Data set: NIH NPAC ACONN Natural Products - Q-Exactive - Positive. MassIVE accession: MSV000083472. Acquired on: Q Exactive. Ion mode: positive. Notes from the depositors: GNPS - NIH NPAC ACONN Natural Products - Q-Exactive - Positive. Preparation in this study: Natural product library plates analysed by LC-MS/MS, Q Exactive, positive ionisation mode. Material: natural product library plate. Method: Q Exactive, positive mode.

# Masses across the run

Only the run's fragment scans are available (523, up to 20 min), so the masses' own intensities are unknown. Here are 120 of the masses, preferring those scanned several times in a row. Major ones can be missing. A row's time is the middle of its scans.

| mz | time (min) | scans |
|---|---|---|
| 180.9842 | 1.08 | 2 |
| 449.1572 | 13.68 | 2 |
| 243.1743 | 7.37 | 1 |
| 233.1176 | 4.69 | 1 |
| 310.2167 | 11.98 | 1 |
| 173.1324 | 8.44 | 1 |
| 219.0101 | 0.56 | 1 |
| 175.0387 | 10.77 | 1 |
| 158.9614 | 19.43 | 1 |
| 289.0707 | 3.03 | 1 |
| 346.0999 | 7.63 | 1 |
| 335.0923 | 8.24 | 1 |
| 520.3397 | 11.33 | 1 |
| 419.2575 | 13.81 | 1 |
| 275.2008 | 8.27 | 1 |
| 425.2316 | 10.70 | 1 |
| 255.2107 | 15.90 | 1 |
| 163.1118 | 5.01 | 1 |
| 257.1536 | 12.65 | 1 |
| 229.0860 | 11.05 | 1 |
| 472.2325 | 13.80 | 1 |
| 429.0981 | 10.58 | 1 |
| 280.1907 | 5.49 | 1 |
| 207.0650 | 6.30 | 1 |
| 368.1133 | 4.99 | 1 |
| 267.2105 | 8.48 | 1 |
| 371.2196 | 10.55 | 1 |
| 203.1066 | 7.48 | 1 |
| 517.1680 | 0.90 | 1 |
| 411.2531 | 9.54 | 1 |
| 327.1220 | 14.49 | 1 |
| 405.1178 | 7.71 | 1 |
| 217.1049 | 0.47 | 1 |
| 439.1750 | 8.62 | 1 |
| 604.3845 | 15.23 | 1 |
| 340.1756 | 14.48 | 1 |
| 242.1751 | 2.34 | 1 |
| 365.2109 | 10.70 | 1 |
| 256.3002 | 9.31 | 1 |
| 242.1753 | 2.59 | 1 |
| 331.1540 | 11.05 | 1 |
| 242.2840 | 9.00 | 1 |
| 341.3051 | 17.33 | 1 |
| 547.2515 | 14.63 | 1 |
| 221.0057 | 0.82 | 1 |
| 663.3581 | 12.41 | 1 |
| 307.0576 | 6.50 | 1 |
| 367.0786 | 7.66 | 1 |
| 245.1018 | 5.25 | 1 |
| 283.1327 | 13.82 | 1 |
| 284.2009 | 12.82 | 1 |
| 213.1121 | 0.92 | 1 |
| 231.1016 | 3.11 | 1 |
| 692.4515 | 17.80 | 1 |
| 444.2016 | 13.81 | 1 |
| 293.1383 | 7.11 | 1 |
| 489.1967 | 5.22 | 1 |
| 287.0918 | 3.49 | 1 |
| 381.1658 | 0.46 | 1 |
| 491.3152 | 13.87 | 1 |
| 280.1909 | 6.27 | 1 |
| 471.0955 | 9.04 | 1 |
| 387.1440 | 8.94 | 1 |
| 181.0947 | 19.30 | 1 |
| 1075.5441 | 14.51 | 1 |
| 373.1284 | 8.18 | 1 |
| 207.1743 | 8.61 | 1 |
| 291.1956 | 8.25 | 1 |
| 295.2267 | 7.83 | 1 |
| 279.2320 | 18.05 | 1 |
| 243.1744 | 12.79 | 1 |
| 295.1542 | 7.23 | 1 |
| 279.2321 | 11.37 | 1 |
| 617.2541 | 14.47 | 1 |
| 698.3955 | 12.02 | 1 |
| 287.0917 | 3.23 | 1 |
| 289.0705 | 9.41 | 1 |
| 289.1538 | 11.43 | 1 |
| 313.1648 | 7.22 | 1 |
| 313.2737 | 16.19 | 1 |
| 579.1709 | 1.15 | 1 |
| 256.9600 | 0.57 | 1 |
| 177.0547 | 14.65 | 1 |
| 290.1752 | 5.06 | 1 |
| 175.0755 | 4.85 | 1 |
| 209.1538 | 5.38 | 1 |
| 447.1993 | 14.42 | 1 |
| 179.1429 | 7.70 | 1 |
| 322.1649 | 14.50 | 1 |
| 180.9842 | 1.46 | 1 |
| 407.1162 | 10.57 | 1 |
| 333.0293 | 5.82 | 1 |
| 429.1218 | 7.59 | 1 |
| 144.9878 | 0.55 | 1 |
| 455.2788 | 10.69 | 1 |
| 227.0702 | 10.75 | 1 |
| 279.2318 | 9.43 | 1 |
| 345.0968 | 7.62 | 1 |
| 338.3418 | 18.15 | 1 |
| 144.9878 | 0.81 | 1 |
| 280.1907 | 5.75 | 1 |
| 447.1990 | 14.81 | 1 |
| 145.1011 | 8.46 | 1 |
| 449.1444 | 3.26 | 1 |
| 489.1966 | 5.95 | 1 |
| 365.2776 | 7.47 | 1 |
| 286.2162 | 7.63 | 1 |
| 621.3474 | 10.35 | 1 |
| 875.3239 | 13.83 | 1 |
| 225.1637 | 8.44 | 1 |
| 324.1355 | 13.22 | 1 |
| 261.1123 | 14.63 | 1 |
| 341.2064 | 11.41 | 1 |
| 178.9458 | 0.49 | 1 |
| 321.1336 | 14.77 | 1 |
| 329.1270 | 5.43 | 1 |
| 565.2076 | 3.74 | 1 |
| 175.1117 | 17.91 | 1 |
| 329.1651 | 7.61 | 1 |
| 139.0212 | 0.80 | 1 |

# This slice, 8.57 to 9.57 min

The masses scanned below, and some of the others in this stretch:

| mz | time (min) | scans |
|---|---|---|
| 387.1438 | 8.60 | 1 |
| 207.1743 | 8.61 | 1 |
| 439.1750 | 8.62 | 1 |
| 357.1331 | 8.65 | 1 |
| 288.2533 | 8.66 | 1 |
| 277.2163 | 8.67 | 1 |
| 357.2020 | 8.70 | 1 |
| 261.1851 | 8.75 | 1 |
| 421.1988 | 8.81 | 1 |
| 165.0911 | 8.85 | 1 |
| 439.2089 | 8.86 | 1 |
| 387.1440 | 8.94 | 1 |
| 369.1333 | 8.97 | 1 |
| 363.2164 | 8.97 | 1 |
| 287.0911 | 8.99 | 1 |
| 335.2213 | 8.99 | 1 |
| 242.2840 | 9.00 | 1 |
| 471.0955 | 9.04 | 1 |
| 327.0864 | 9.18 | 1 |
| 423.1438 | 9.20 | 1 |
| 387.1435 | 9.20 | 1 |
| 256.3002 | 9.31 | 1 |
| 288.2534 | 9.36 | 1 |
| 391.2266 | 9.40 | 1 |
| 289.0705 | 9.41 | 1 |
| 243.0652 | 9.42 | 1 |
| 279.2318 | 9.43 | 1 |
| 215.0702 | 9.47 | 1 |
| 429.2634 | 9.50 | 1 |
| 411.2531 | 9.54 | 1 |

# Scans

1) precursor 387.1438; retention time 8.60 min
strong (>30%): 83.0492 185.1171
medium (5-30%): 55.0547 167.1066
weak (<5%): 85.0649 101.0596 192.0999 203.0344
Likely formula C21H22O7 ([M+H]+, ion C21H23O7+). (p = 1.00). Class: Coumarins and derivatives.
Possible structures for C21H22O7 [M+H]+ (probability): CC=C(C)C(=O)OC(COc1c2ccoc2cc2oc(=O)ccc12)C(C)(C)O, p=0.29 | CC=C(C)C(=O)OC(C)(C)C(O)COc1c2ccoc2cc2oc(=O)ccc12 (in silico), p=0.03 | none of these, p=0.68
Fragment ions: m/z 185.1171 C10H17O3+ | m/z 167.1066 C10H15O2+ | m/z 83.0492 C5H7O+ | m/z 55.0547 C4H7+

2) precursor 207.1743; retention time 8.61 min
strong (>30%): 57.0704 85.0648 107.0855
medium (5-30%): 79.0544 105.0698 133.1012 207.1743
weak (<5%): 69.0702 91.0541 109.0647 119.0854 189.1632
Composition C14H23O+; not identified further. (p = 1.00).
Fragment ions: m/z 207.1743 precursor | m/z 189.1632 C14H21+ (H2O lost) | m/z 133.1012 C10H13+ (C4H10O lost) | m/z 107.0855 C8H11+ (C6H12O lost) | m/z 105.0698 C8H9+ (C6H14O lost) | m/z 91.0541 C7H7+ (C7H16O lost) | m/z 85.0648 C5H9O+ (C9H14 lost) | m/z 79.0544 C6H7+ (C8H16O lost) | m/z 57.0704 C4H9+ (C10H14O lost)

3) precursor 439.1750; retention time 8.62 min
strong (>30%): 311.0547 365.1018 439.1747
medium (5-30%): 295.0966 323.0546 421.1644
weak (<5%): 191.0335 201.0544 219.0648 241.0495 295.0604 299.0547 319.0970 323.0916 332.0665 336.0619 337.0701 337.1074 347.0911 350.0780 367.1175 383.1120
Likely formula C25H26O7 ([M+H]+, ion C25H27O7+). (p = 0.96). Class: Flavonoids.
Fragment ions: m/z 439.1747 precursor | m/z 421.1644 C25H25O6+ (H2O lost) | m/z 365.1018 C21H17O6+ (C4H10O lost) | m/z 337.1074 C20H17O5+ (C5H10O2 lost) | m/z 323.0916 C19H15O5+ (C6H12O2 lost) | m/z 323.0546 C18H11O6+ (C7H16O lost) | m/z 311.0547 C17H11O6+ (C8H16O lost) | m/z 295.0966 C18H15O4+ (C7H12O3 lost)

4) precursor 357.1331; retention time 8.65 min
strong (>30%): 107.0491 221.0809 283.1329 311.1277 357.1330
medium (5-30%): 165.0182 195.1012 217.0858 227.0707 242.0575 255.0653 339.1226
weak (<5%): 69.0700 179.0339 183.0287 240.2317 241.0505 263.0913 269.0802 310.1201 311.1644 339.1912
Likely formula C20H20O6 ([M+H]+, ion C20H21O6+). (p = 0.91).
Fragment ions: m/z 357.1330 precursor | m/z 339.1226 C20H19O5+ (H2O lost) | m/z 311.1277 C19H19O4+ (CH2O2 lost) | m/z 283.1329 C18H19O3+ (C2H2O3 lost) | m/z 255.0653 C15H11O4+ (C5H10O2 lost) | m/z 242.0575 C14H10O4+• | m/z 227.0707 C14H11O3+ (C6H10O3 lost) | m/z 221.0809 C12H13O4+ (C8H8O2 lost) | m/z 217.0858 C13H13O3+ (C7H8O3 lost) | m/z 195.1012 C11H15O3+ (C9H6O3 lost) | m/z 183.0287 C8H7O5+ (C12H14O lost) | m/z 179.0339 C9H7O4+ (C11H14O2 lost) | m/z 165.0182 C8H5O4+ (C12H16O2 lost) | m/z 107.0491 C7H7O+

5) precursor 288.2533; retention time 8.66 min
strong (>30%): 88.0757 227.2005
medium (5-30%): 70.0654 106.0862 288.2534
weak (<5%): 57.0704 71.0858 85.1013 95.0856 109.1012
[M+H]+ of Lauryl diethanolamide (C16H33NO3); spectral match. CCCCCCCCCCCC(=O)N(CCO)CCO The spectrum does not place double bonds or branches.
Fragment ions: m/z 288.2534 precursor | m/z 227.2005 C14H27O2+ (C2H7NO lost) | m/z 109.1012 C8H13+ | m/z 106.0862 C4H12NO2+ (C12H22O lost) | m/z 95.0856 C7H11+ | m/z 88.0757 C4H10NO+ | m/z 85.1013 C6H13+ | m/z 71.0858 C5H11+ | m/z 70.0654 C4H8N+

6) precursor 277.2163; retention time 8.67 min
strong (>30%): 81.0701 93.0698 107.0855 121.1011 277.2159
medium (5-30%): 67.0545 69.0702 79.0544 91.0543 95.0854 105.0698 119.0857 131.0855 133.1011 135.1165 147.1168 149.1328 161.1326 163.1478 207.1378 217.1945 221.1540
Composition C18H29O2+; not identified further. (p = 1.00). Class: Fatty Acyls.
Fragment ions: m/z 277.2159 precursor | m/z 221.1540 C14H21O2+ (C4H8 lost) | m/z 217.1945 C16H25+ (C2H4O2 lost) | m/z 207.1378 C13H19O2+ (C5H10 lost) | m/z 163.1478 C12H19+ (C6H10O2 lost) | m/z 161.1326 C12H17+ (C6H12O2 lost) | m/z 149.1328 C11H17+ (C7H12O2 lost) | m/z 147.1168 C11H15+ (C7H14O2 lost) | m/z 135.1165 C10H15+ (C8H14O2 lost) | m/z 133.1011 C10H13+ (C8H16O2 lost) | m/z 131.0855 C10H11+ (C8H18O2 lost) | m/z 121.1011 C9H13+ (C9H16O2 lost) | m/z 119.0857 C9H11+ (C9H18O2 lost) | m/z 107.0855 C8H11+ (C10H18O2 lost) | m/z 105.0698 C8H9+ (C10H20O2 lost) | m/z 95.0854 C7H11+ (C11H18O2 lost) | m/z 93.0698 C7H9+ (C11H20O2 lost) | m/z 91.0543 C7H7+ (C11H22O2 lost) | m/z 81.0701 C6H9+ (C12H20O2 lost) | m/z 79.0544 C6H7+ (C12H22O2 lost) | m/z 69.0702 C5H9+ | m/z 67.0545 C5H7+

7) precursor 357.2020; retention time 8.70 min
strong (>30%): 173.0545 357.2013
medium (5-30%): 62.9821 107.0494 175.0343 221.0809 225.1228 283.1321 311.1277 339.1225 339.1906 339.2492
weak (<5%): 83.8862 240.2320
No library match. No formula scored well. Losses from the precursor: H2O to 339.1906. Fragments with one fitting formula: 107.0494 C7H7O+.

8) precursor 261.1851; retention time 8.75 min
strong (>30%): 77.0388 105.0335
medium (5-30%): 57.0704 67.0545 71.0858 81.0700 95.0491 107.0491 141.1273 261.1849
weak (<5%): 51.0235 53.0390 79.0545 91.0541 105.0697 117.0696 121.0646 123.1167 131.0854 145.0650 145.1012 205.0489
[M+H]+ of C17H24O2; best candidate, uncertain: 1-phenylundecane-1,3-dione, CCCCCCCCC(=O)CC(=O)c1ccccc1. (p = 0.50).
Possible structures for C17H24O2 [M+H]+ (probability): 1-phenylundecane-1,3-dione, CCCCCCCCC(=O)CC(=O)c1ccccc1, p=0.50 | 9-methyl-1-phenyldecane-1,3-dione, CC(C)CCCCCC(=O)CC(=O)c1ccccc1, p=0.03 | none of these, p=0.47
Fragment ions: m/z 261.1849 precursor | m/z 141.1273 C9H17O+ (C8H8O lost) | m/z 107.0491 C7H7O+ (C10H18O lost) | m/z 105.0335 C7H5O+ (C10H20O lost) | m/z 95.0491 C6H7O+ (C11H18O lost) | m/z 81.0700 C6H9+ (C11H16O2 lost) | m/z 77.0388 C6H5+ (C11H20O2 lost) | m/z 71.0858 C5H11+ (C12H14O2 lost) | m/z 67.0545 C5H7+ (C12H18O2 lost) | m/z 57.0704 C4H9+

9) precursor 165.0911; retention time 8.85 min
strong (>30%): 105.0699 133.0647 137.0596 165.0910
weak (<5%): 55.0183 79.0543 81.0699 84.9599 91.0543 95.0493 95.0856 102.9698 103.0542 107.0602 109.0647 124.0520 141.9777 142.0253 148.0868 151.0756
Composition C10H13O2+; not identified further. (p = 1.00). Class: Phenols.
Fragment ions: m/z 165.0910 precursor | m/z 137.0596 C8H9O2+ (C2H4 lost) | m/z 133.0647 C9H9O+ (CH4O lost) | m/z 105.0699 C8H9+ (C2H4O2 lost) | m/z 79.0543 C6H7+ (C4H6O2 lost)

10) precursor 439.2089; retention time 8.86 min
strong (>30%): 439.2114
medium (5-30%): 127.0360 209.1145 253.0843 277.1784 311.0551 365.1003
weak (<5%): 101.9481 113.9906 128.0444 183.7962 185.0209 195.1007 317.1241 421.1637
Composition C24H32NaO6+; not identified further.

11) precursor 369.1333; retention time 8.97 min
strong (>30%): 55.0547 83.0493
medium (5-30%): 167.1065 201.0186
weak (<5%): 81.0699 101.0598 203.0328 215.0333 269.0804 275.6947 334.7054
Composition C21H21O6+; not identified further. (p = 1.00). Class: Coumarins and derivatives.
Fragment ions: m/z 167.1065 C10H15O2+ | m/z 101.0598 C5H9O2+ | m/z 83.0493 C5H7O+ | m/z 55.0547 C4H7+

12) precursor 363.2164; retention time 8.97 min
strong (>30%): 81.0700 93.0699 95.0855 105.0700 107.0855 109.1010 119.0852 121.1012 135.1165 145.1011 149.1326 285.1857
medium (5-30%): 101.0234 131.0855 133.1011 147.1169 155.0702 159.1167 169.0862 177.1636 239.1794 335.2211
Formula only (level 4): ion C21H31O5+; adduct uncertain.
Fragment ions: m/z 335.2211 C20H31O4+ (CO lost) | m/z 285.1857 C19H25O2+ (C2H6O3 lost) | m/z 239.1794 C18H23+ (C3H8O5 lost) | m/z 177.1636 C13H21+ (C8H10O5 lost) | m/z 169.0862 C9H13O3+ (C12H18O2 lost) | m/z 159.1167 C12H15+ | m/z 155.0702 C8H11O3+ | m/z 149.1326 C11H17+ | m/z 147.1169 C11H15+ | m/z 145.1011 C11H13+ | m/z 135.1165 C10H15+ | m/z 133.1011 C10H13+ | m/z 131.0855 C10H11+ | m/z 121.1012 C9H13+ | m/z 119.0852 C9H11+ | m/z 109.1010 C8H13+ | m/z 107.0855 C8H11+ | m/z 105.0700 C8H9+ | m/z 101.0234 C4H5O3+ | m/z 95.0855 C7H11+ | m/z 93.0699 C7H9+ | m/z 81.0700 C6H9+

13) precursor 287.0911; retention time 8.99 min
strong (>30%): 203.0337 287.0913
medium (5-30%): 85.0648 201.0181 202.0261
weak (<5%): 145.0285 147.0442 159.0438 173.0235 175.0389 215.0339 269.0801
Likely formula C16H14O5 ([M+H]+, ion C16H15O5+). (p = 0.93). Class: Coumarins and derivatives.
Possible structures (probability): Heraclenin, CC1(C)OC1COc1c2occc2cc2ccc(=O)oc12 as [M+H]+, p=0.27 | HY-N3480, C=C(C)C(O)COc1c2occc2cc2ccc(=O)oc12 as [M+H]+, p=0.07 | Heraclenol, CC(C)(O)C(O)COc1c2occc2cc2ccc(=O)oc12 as [M+H-H2O]+, p=0.05 | none of these, p=0.61
Fragment ions: m/z 287.0913 precursor | m/z 203.0337 C11H7O4+ (C5H8O lost) | m/z 85.0648 C5H9O+

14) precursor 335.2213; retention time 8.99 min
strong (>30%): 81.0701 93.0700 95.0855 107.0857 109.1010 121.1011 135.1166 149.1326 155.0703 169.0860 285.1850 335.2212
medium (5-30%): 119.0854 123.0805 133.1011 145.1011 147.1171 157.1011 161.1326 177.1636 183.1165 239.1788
Composition C20H31O4+; not identified further. (p = 0.99).
Fragment ions: m/z 335.2212 precursor | m/z 285.1850 C19H25O2+ | m/z 239.1788 C18H23+ | m/z 183.1165 C14H15+ | m/z 177.1636 C13H21+ (C7H10O4 lost) | m/z 169.0860 C9H13O3+ (C11H18O lost) | m/z 161.1326 C12H17+ (C8H14O4 lost) | m/z 157.1011 C12H13+ (C8H18O4 lost) | m/z 155.0703 C8H11O3+ (C12H20O lost) | m/z 149.1326 C11H17+ (C9H14O4 lost) | m/z 147.1171 C11H15+ (C9H16O4 lost) | m/z 145.1011 C11H13+ (C9H18O4 lost) | m/z 135.1166 C10H15+ | m/z 133.1011 C10H13+ | m/z 123.0805 C8H11O+ | m/z 121.1011 C9H13+ | m/z 119.0854 C9H11+ | m/z 109.1010 C8H13+ | m/z 107.0857 C8H11+ | m/z 95.0855 C7H11+ | m/z 93.0700 C7H9+ | m/z 81.0701 C6H9+

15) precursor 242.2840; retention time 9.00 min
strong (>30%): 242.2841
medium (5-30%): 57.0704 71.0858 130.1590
Composition C16H36N+; not identified further. (p = 1.00). Class: Organonitrogen compounds.
Fragment ions: m/z 242.2841 precursor | m/z 130.1590 C8H20N+ (C8H16 lost) | m/z 71.0858 C5H11+ (C11H25N lost) | m/z 57.0704 C4H9+ (C12H27N lost)

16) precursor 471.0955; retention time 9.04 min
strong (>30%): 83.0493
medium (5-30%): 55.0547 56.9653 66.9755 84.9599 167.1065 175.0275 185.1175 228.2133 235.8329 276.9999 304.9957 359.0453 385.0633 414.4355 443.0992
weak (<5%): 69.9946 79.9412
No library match. No formula scored well. Fragments with one fitting formula: 83.0493 C5H7O+, 55.0547 C4H7+.

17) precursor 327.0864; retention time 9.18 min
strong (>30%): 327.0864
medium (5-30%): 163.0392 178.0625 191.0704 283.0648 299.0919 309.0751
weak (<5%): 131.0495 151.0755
Composition C18H15O6+; not identified further. (p = 0.99).
Possible structures for C18H16O7 [M+H-H2O]+ (probability): COc1cc(OC)c(C2COc3cc(O)cc(O)c3C2=O)cc1C=O, p=0.16 | none of these, p=0.84
Fragment ions: m/z 327.0864 precursor | m/z 309.0751 C18H13O5+ (H2O lost) | m/z 299.0919 C17H15O5+ (CO lost) | m/z 191.0704 C11H11O3+ (C7H4O3 lost) | m/z 178.0625 C10H10O3+• | m/z 163.0392 C9H7O3+ (C9H8O3 lost) | m/z 131.0495 C9H7O+ (C9H8O5 lost)

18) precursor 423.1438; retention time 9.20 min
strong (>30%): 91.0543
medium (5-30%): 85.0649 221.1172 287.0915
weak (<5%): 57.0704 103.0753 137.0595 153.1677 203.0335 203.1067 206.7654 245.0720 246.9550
Precursor ion composition C24H23O7+; no structure assigned.
Fragment ions: m/z 287.0915 C16H15O5+ (C8H8O2 lost) | m/z 221.1172 C13H17O3+ | m/z 203.0335 C11H7O4+ | m/z 91.0543 C7H7+ | m/z 85.0649 C5H9O+

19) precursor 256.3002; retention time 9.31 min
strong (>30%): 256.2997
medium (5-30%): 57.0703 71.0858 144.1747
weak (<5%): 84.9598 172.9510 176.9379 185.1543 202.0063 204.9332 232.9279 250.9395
Composition C17H38N+; not identified further. (p = 1.00). Class: Organonitrogen compounds.
Fragment ions: m/z 256.2997 precursor | m/z 144.1747 C9H22N+ (C8H16 lost) | m/z 71.0858 C5H11+ (C12H27N lost) | m/z 57.0703 C4H9+ (C13H29N lost)

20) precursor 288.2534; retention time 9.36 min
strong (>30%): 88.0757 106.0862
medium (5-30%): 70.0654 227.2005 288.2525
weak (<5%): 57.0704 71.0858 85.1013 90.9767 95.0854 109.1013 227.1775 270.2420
Level 2: Lauryl diethanolamide | C16H33NO3 | [M+H]+ | CCCCCCCCCCCC(=O)N(CCO)CCO Branching and double-bond position are not determined by this spectrum.
Fragment ions: m/z 288.2525 precursor | m/z 270.2420 C16H32NO2+ (H2O lost) | m/z 227.2005 C14H27O2+ (C2H7NO lost) | m/z 109.1013 C8H13+ | m/z 106.0862 C4H12NO2+ (C12H22O lost) | m/z 95.0854 C7H11+ | m/z 88.0757 C4H10NO+ | m/z 85.1013 C6H13+ | m/z 71.0858 C5H11+ | m/z 70.0654 C4H8N+ | m/z 57.0704 C4H9+

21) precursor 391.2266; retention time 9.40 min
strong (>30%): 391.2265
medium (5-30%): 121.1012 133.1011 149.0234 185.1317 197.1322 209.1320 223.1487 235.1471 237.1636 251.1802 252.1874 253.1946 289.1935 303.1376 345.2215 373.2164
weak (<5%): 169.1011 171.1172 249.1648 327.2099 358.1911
Composition C26H31O3+; not identified further. (p = 0.97).
Fragment ions: m/z 391.2265 precursor | m/z 373.2164 C26H29O2+ (H2O lost) | m/z 345.2215 C25H29O+ (CH2O2 lost) | m/z 327.2099 C25H27+ (CH2O2 + H2O lost) | m/z 303.1376 C21H19O2+ (C5H12O lost) | m/z 253.1946 C19H25+ (C7H6O3 lost) | m/z 252.1874 C19H24+• | m/z 251.1802 C19H23+ (C7H8O3 lost) | m/z 237.1636 C18H21+ (C8H10O3 lost) | m/z 235.1471 C18H19+ (C8H12O3 lost) | m/z 223.1487 C17H19+ (C9H12O3 lost) | m/z 209.1320 C16H17+ (C10H14O3 lost) | m/z 197.1322 C15H17+ (C11H14O3 lost) | m/z 185.1317 C14H17+ | m/z 171.1172 C13H15+ | m/z 169.1011 C13H13+ | m/z 149.0234 C8H5O3+ | m/z 133.1011 C10H13+ | m/z 121.1012 C9H13+

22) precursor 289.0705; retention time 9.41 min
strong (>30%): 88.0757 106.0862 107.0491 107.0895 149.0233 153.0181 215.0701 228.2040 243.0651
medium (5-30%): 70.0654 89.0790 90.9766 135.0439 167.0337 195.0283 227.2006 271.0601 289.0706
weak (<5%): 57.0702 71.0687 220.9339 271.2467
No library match. No formula scored well. Losses from the precursor: H2O to 271.0601, CH2O2 to 243.0651, C2H2O3 to 215.0701. Fragments with one fitting formula: 107.0491 C7H7O+, 106.0862 C4H12NO2+, 88.0757 C4H10NO+, 70.0654 C4H8N+.

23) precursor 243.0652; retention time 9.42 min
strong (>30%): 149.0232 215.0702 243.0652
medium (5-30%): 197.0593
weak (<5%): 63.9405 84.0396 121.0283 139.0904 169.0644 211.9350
Composition C14H11O4+; not identified further. (p = 1.00).
Fragment ions: m/z 243.0652 precursor | m/z 215.0702 C13H11O3+ (CO lost) | m/z 197.0593 C13H9O2+ (CH2O2 lost) | m/z 149.0232 C8H5O3+ (C6H6O lost)

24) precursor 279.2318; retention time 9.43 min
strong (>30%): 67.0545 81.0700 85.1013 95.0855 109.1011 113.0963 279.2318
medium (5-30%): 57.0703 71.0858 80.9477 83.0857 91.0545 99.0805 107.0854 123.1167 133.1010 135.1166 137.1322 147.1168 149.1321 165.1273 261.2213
Composition C18H31O2+; not identified further. (p = 1.00). Class: Fatty Acyls.
Fragment ions: m/z 279.2318 precursor | m/z 261.2213 C18H29O+ (H2O lost) | m/z 165.1273 C11H17O+ (C7H14O lost) | m/z 149.1321 C11H17+ (C7H14O2 lost) | m/z 147.1168 C11H15+ (C7H16O2 lost) | m/z 137.1322 C10H17+ (C8H14O2 lost) | m/z 135.1166 C10H15+ (C8H16O2 lost) | m/z 133.1010 C10H13+ (C8H18O2 lost) | m/z 123.1167 C9H15+ (C9H16O2 lost) | m/z 113.0963 C7H13O+ (C11H18O lost) | m/z 109.1011 C8H13+ (C10H18O2 lost) | m/z 107.0854 C8H11+ (C10H20O2 lost) | m/z 99.0805 C6H11O+ (C12H20O lost) | m/z 95.0855 C7H11+ (C11H20O2 lost) | m/z 91.0545 C7H7+ (C11H24O2 lost) | m/z 85.1013 C6H13+ (C12H18O2 lost) | m/z 83.0857 C6H11+ (C12H20O2 lost) | m/z 81.0700 C6H9+ (C12H22O2 lost) | m/z 71.0858 C5H11+ | m/z 67.0545 C5H7+ | m/z 57.0703 C4H9+

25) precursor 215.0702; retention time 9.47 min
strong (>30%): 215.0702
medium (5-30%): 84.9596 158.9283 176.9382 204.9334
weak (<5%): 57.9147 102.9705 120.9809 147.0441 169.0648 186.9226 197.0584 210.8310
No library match. No formula scored well. Losses from the precursor: H2O to 197.0584, CH2O2 to 169.0648.

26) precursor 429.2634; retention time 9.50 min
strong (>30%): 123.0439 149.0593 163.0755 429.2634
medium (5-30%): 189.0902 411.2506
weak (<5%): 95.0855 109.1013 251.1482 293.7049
Likely formula C26H36O5 ([M+H]+, ion C26H37O5+). (p = 0.96).
Fragment ions: m/z 429.2634 precursor | m/z 189.0902 C12H13O2+ | m/z 163.0755 C10H11O2+ | m/z 149.0593 C9H9O2+ | m/z 123.0439 C7H7O2+ | m/z 95.0855 C7H11+

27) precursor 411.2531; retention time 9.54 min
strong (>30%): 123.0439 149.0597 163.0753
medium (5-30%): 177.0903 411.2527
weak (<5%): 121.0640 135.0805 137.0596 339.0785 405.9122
Elutes with scan 26, and together they fit one molecule, C26H36O5, as [M+H]+ there and [M+H-H2O]+ here. So this ion is probably C26H35O4+.
Possible structures for C26H34O4 [M+H]+ (probability): Oc1cc(O)cc(CCC=CCC=CCCCCCCCc2cc(O)cc(O)c2)c1 (in silico), p=0.17 | none of these, p=0.83
Fragment ions: m/z 411.2527 precursor | m/z 177.0903 C11H13O2+ | m/z 163.0753 C10H11O2+ | m/z 149.0597 C9H9O2+ | m/z 123.0439 C7H7O2+

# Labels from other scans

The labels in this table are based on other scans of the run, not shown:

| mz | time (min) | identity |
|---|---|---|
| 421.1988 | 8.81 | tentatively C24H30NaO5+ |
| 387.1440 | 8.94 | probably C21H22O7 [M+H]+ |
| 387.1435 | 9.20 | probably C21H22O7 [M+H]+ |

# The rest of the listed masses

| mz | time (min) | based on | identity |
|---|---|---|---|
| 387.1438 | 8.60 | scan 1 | probably C21H22O7 [M+H]+ |
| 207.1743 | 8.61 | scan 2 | C14H23O+ |
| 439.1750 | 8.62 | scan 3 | probably C25H26O7 [M+H]+ |
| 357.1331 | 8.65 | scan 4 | probably C20H20O6 [M+H]+ |
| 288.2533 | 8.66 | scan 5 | putatively Lauryl diethanolamide or an isomer, C16H33NO3 [M+H]+, usually a lab contaminant |
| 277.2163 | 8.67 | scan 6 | C18H29O2+ |
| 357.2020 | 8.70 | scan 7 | unknown |
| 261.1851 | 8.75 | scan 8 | tentatively 1-phenylundecane-1,3-dione, C17H24O2 [M+H]+ |
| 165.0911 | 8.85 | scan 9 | C10H13O2+ |
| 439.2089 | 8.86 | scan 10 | probably C24H32NaO6+ |
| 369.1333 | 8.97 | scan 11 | C21H21O6+ |
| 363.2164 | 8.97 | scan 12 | C21H31O5+ |
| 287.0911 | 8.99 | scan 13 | probably C16H14O5 [M+H]+ |
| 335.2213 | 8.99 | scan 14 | C20H31O4+ |
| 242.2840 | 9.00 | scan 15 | C16H36N+ |
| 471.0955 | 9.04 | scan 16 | unknown |
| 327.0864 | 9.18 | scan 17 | C18H15O6+ |
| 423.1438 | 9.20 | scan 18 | C24H23O7+ |
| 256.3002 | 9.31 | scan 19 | C17H38N+ |
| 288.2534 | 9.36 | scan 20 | putatively Lauryl diethanolamide or an isomer, C16H33NO3 [M+H]+, usually a lab contaminant |
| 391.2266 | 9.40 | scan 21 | C26H31O3+ |
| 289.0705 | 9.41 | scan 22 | unknown |
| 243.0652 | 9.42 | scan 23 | C14H11O4+ |
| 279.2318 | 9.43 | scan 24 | C18H31O2+ |
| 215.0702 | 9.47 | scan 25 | unknown |
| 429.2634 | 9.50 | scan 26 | probably C26H36O5 [M+H]+ |
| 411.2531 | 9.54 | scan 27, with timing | probably [M+H-H2O]+ of the molecule that gives 429.2634 (C26H36O5) |

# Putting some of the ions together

- At 9.50 min, 2 masses probably come from one molecule, C26H36O5: 429.2634 [M+H]+ and 411.2531 [M+H-H2O]+.